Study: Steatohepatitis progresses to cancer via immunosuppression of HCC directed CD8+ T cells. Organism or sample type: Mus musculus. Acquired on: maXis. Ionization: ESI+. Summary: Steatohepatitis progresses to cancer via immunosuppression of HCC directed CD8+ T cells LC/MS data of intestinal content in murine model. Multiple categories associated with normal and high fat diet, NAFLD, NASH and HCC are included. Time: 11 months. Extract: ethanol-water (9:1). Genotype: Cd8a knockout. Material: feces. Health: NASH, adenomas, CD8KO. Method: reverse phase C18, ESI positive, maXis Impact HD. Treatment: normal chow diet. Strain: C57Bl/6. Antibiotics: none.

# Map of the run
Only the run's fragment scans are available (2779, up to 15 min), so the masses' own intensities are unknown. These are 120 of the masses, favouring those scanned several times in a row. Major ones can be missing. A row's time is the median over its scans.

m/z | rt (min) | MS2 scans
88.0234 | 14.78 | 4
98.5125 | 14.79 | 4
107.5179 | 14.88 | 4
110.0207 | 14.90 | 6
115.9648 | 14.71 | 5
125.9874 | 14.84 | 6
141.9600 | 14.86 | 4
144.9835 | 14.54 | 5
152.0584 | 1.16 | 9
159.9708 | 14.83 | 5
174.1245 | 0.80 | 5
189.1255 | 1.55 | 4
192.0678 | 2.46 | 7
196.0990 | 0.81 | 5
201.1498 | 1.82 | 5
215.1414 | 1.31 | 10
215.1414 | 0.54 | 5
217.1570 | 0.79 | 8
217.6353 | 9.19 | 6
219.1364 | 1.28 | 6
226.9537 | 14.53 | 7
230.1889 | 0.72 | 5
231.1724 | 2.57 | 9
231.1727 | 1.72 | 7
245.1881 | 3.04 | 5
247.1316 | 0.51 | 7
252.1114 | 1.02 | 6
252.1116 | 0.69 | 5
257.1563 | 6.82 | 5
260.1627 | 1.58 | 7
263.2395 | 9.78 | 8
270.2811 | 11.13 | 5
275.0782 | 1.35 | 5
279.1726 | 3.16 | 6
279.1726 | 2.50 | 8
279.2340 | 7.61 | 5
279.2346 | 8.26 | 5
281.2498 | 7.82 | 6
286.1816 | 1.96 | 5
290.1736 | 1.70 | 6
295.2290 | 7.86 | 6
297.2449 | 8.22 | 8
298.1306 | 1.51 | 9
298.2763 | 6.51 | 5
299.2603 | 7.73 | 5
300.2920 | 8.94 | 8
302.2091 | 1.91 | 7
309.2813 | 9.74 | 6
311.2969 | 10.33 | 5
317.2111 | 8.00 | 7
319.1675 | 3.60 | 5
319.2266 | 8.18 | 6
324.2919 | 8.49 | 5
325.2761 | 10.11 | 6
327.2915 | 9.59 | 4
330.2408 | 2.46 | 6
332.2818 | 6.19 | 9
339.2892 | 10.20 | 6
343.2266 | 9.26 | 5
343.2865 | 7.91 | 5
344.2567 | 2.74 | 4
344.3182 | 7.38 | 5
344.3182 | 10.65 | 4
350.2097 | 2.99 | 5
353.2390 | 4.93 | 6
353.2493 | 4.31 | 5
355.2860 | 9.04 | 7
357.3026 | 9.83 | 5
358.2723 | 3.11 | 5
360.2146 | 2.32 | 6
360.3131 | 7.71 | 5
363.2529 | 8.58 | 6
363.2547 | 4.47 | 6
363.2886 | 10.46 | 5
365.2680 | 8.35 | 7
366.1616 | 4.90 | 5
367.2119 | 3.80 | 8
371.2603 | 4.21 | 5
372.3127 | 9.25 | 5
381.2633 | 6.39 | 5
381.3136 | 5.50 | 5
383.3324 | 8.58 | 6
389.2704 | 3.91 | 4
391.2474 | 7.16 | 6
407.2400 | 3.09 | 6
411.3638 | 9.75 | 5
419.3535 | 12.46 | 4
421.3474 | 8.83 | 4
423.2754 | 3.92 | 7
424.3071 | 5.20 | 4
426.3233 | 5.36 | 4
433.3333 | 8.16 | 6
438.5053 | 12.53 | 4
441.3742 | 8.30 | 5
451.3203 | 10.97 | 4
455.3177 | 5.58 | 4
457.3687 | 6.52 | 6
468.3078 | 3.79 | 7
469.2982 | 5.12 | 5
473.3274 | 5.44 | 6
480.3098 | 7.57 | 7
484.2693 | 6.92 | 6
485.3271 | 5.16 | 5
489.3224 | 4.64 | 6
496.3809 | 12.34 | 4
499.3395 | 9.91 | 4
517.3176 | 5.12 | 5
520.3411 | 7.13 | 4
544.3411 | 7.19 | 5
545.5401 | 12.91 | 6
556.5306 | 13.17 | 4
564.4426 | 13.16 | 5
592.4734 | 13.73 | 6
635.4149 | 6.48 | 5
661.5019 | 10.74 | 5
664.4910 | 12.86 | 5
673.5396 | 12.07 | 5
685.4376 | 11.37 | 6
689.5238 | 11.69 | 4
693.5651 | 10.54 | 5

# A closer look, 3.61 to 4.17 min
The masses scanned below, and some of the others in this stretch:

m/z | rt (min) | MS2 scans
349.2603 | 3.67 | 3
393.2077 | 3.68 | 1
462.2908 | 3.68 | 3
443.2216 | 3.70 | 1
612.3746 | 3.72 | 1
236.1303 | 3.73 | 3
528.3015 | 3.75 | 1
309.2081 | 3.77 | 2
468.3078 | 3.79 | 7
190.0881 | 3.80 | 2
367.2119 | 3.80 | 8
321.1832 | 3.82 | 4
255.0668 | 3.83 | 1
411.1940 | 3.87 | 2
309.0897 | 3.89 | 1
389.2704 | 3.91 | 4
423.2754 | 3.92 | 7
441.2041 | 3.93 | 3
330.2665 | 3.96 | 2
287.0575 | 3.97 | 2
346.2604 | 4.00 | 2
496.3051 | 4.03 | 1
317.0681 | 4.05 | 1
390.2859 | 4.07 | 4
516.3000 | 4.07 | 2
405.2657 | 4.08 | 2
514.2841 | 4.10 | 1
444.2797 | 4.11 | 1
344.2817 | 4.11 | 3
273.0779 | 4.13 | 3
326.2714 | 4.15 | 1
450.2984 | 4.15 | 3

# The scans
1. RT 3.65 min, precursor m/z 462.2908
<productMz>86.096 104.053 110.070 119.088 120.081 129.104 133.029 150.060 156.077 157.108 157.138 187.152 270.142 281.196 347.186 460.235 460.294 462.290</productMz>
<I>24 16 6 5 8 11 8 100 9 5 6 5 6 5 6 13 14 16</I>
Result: Low-mass fragments fit 129.104 C6H13N2O+, 120.081 C8H10N+, 86.096 C5H12N+.

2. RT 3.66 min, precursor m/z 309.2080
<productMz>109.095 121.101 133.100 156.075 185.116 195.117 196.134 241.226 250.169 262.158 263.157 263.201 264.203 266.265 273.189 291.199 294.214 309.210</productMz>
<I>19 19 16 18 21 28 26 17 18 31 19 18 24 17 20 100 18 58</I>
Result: Composition C18H29O4+; not identified further.

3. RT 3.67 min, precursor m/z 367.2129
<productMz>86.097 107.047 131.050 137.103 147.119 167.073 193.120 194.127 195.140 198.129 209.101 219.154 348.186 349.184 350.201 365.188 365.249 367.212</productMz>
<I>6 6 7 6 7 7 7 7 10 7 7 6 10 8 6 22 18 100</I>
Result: Low-mass fragments fit 147.119 C11H15+, 86.097 C5H12N+.

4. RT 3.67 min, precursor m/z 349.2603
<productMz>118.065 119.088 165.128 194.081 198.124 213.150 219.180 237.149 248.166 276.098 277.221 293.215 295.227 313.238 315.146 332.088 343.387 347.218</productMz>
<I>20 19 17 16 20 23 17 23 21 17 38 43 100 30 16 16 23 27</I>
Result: Best ion formula, uncertain: C18H37O6+. Some main peaks are unassigned, so the spectrum may be mixed.

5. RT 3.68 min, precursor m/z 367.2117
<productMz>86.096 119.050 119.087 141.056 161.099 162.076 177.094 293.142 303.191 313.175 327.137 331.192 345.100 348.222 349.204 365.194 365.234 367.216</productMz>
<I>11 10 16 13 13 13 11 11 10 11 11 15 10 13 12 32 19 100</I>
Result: Neutral losses: 2 H2O to 331.192. Low-mass fragments fit 119.087 C9H11+, 86.096 C5H12N+.

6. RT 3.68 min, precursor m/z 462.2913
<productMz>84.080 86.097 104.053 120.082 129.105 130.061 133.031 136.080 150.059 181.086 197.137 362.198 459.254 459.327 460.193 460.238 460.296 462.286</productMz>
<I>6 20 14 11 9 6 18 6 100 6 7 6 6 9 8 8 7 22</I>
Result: Best ion formula, uncertain: C23H41N3NaO5+. This ion alone may not settle the call. Some main peaks are unassigned, so the spectrum may be mixed.

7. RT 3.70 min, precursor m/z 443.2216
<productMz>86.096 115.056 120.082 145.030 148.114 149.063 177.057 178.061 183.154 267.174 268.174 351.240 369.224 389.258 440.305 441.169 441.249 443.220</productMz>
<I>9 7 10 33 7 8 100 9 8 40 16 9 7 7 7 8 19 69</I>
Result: Low-mass fragments fit 120.082 C8H10N+, 115.056 C9H7+, 86.096 C5H12N+.

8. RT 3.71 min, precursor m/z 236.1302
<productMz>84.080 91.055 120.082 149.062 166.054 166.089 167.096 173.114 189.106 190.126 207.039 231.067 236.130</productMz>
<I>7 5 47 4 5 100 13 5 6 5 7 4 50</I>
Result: Best ion formula, uncertain: C13H18NO3+.

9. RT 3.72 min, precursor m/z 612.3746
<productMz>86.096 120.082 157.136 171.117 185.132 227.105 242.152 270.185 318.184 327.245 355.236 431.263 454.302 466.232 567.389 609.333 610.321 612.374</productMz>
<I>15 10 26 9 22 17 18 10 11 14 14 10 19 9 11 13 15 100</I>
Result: Low-mass fragments fit 120.082 C8H10N+, 86.096 C5H12N+.

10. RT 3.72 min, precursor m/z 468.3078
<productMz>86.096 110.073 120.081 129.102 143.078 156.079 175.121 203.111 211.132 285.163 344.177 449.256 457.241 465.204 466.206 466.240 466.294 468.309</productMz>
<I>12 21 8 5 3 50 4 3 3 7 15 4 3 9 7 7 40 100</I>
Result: Best ion formula, uncertain: C24H42N3O6+. This scan alone may not settle the call.
Peak assignments: 86.096 C5H12N+; 110.073 C5H8N3+; 120.081 C8H10N+; 129.102 C6H13N2O+; 211.132 C7H19N2O5+; 468.309 precursor

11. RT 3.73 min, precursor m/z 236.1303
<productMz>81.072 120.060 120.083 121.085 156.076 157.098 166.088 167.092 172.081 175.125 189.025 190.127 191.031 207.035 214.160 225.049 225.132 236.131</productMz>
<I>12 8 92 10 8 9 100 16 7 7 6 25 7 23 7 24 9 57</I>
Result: Ion C13H18NO3+, likely [M+H]+ of C13H17NO3; structure open.

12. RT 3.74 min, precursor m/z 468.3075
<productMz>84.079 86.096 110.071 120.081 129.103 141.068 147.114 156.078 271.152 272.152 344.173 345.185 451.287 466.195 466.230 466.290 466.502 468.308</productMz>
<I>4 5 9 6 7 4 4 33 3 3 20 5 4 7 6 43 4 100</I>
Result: Best ion formula, uncertain: C24H42N3O6+. This scan alone may not settle the call.

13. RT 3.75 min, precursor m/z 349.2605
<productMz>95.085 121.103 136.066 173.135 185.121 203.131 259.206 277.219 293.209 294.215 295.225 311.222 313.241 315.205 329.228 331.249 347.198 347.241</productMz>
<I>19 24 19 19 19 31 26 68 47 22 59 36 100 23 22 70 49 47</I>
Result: Best ion formula, uncertain: C18H37O6+.

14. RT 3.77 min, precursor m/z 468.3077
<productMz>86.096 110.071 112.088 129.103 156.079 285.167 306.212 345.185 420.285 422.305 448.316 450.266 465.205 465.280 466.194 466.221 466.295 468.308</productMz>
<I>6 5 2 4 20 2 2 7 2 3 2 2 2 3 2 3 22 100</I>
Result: Best ion formula, uncertain: C24H42N3O6+. This scan alone may not settle the call.

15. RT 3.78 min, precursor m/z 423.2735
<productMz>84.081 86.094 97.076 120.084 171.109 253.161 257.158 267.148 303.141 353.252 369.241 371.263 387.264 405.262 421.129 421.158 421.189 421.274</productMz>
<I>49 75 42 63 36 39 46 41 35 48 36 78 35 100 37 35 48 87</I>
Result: Neutral losses: H2O to 405.262, 3 H2O to 369.241. Low-mass fragments fit 84.081 C5H10N+.

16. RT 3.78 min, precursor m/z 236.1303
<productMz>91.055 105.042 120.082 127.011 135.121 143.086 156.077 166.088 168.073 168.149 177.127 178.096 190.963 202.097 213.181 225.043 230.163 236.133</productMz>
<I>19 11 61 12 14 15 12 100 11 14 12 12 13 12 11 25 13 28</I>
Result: Tentatively Phe-C4:0, CCCC(=O)NC(Cc1ccccc1)C(=O)O or a related isomer (C13H17NO3, [M+H]+). Class: Carboxylic acids and derivatives.
Peak assignments: 91.055 C7H7+; 120.082 C8H10N+; 143.086 C11H11+ (loss of C2H7NO3); 166.088 C9H12NO2+ (loss of C4H6O)
Possible structures for C13H17NO3 [M+H]+ (probability): Phe-C4:0, CCCC(=O)NC(Cc1ccccc1)C(=O)O 22%; 2-(2-methylpropanoylamino)-3-phenylpropanoic acid, CC(C)C(=O)NC(Cc1ccccc1)C(=O)O 7%; something else 71%

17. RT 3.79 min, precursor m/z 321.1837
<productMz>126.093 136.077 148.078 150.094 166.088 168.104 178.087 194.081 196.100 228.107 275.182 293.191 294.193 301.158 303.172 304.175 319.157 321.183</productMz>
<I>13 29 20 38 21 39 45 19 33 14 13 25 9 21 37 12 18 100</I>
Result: Ion C17H25N2O4+, likely [M+H]+ of C17H24N2O4; structure open.

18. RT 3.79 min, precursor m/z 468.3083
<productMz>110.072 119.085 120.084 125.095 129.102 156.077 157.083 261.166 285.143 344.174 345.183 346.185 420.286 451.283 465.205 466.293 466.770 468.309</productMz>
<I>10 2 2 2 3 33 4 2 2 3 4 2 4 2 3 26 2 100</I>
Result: Best ion formula, uncertain: C24H42N3O6+.
Peak assignments: 110.072 C5H8N3+; 119.085 C9H11+; 129.102 C6H13N2O+; 156.077 C6H10N3O2+; 420.286 C23H38N3O4+ (loss of CH4O2); 451.283 C24H39N2O6+ (loss of NH3); 468.309 precursor

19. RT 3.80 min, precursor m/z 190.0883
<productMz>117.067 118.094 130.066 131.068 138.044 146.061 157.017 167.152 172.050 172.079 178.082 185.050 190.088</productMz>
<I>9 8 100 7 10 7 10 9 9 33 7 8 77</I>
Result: Ion C11H12NO2+, likely [M+H]+ of C11H11NO2; structure open. Class: Indoles and derivatives.
Peak assignments: 130.066 C9H8N+ (loss of C2H4O2); 146.061 C9H8NO+ (loss of C2H4O); 190.088 precursor
Possible structures for C11H11NO2 [M+H]+ (probability): Indole-3-propionic acid, O=C(O)CCc1c[nH]c2ccccc12 39%; something else 61%

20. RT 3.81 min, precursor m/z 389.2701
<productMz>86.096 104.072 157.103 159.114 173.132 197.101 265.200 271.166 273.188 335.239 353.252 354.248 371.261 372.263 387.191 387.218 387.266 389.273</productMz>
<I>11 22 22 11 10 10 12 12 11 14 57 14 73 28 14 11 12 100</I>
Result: Neutral losses: H2O to 371.261, 3 H2O to 335.239. Low-mass fragments fit 157.103 C12H13+, 104.072 C4H10NO2+, 86.096 C5H12N+.

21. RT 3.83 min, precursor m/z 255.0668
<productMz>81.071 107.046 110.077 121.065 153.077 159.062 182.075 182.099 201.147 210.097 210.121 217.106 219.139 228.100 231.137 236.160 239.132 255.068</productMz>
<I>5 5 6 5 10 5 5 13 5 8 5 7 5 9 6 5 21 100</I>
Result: Best ion formula, uncertain: C15H11O4+. This scan alone may not settle the call.

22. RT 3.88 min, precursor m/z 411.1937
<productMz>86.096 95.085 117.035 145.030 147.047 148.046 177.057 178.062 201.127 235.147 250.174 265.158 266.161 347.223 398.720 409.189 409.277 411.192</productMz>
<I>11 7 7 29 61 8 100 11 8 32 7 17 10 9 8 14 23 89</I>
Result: Ion C23H27N2O5+, likely [M+H]+ of C23H26N2O5; structure open.
Peak assignments: 86.096 C5H12N+; 95.085 C7H11+; 117.035 C8H5O+; 145.030 C9H5O2+; 201.127 C14H17O+; 235.147 C13H19N2O2+; 265.158 C14H21N2O3+; 411.192 precursor
Possible structures for C23H26N2O5 [M+H]+ (probability): COc1cc(C=CC(=O)NCCCCNC(=O)C=Cc2ccc(O)cc2)ccc1O 38%; Coumaroyl feruloylputrescine, COc1cc(C=CC(=O)N(CCCCN)C(=O)C=Cc2ccc(O)cc2)ccc1O 4%; something else 58%

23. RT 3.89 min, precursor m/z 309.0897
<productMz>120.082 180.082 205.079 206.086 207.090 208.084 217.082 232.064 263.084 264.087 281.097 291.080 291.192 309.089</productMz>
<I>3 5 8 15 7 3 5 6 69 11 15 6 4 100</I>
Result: Likely Flazin, O=C(O)c1cc2c([nH]c3ccccc32)c(-c2ccc(CO)o2)n1 (C17H12N2O4, [M+H]+). Class: Harmala alkaloids.
Peak assignments: 180.082 C13H10N+; 263.084 C16H11N2O2+ (loss of CH2O2); 291.080 C17H11N2O3+ (loss of H2O); 309.089 precursor
Possible structures for C17H12N2O4 [M+H]+ (probability): Flazin, O=C(O)c1cc2c([nH]c3ccccc32)c(-c2ccc(CO)o2)n1 80%; something else 20%

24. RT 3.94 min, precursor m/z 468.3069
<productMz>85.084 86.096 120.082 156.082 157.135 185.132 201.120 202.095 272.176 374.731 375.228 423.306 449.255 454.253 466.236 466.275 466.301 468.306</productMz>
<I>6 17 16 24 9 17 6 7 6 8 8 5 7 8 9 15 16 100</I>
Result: Best ion formula, uncertain: C24H42N3O6+. This scan alone may not settle the call.

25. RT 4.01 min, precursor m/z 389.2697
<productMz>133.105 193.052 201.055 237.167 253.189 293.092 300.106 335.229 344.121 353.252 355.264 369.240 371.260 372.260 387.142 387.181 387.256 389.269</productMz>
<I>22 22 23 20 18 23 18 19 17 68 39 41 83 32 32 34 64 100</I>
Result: Composition C24H37O4+; not identified further.

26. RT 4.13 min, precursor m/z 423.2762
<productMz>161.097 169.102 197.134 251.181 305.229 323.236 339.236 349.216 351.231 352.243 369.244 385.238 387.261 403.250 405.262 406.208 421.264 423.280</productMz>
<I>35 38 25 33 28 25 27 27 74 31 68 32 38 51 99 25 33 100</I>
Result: Ion C24H39O6+, likely [M+H]+ of C24H38O6; structure open.

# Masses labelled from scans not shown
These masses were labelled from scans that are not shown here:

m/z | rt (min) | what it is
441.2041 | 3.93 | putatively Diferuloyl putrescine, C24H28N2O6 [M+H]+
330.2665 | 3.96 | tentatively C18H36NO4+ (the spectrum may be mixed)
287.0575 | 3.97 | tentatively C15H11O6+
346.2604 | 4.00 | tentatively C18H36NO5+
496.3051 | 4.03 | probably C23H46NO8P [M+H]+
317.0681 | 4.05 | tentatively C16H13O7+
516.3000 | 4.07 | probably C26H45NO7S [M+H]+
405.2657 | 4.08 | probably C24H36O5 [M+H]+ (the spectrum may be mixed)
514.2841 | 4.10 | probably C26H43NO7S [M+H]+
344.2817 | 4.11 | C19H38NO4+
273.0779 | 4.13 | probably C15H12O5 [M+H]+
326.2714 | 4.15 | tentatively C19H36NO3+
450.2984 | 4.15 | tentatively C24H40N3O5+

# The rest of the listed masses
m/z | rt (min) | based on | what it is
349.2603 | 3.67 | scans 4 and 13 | tentatively C18H37O6+ (the spectrum may be mixed)
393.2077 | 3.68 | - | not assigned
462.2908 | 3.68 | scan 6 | tentatively C23H41N3NaO5+ (the spectrum may be mixed)
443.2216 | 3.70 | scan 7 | not assigned
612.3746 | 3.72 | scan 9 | not assigned
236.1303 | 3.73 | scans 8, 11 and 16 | tentatively Phe-C4:0 or an isomer, C13H17NO3 [M+H]+
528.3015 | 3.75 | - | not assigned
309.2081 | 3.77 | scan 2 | probably C18H29O4+
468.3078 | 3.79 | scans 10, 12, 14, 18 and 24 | tentatively C24H42N3O6+
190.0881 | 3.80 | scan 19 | probably C11H11NO2 [M+H]+
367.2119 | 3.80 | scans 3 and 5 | not assigned
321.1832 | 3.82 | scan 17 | probably C17H24N2O4 [M+H]+
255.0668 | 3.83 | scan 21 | tentatively C15H11O4+
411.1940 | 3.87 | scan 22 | probably C23H26N2O5 [M+H]+
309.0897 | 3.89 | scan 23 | likely Flazin, C17H12N2O4 [M+H]+
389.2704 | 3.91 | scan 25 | probably C24H37O4+
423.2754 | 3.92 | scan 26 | probably C24H38O6 [M+H]+
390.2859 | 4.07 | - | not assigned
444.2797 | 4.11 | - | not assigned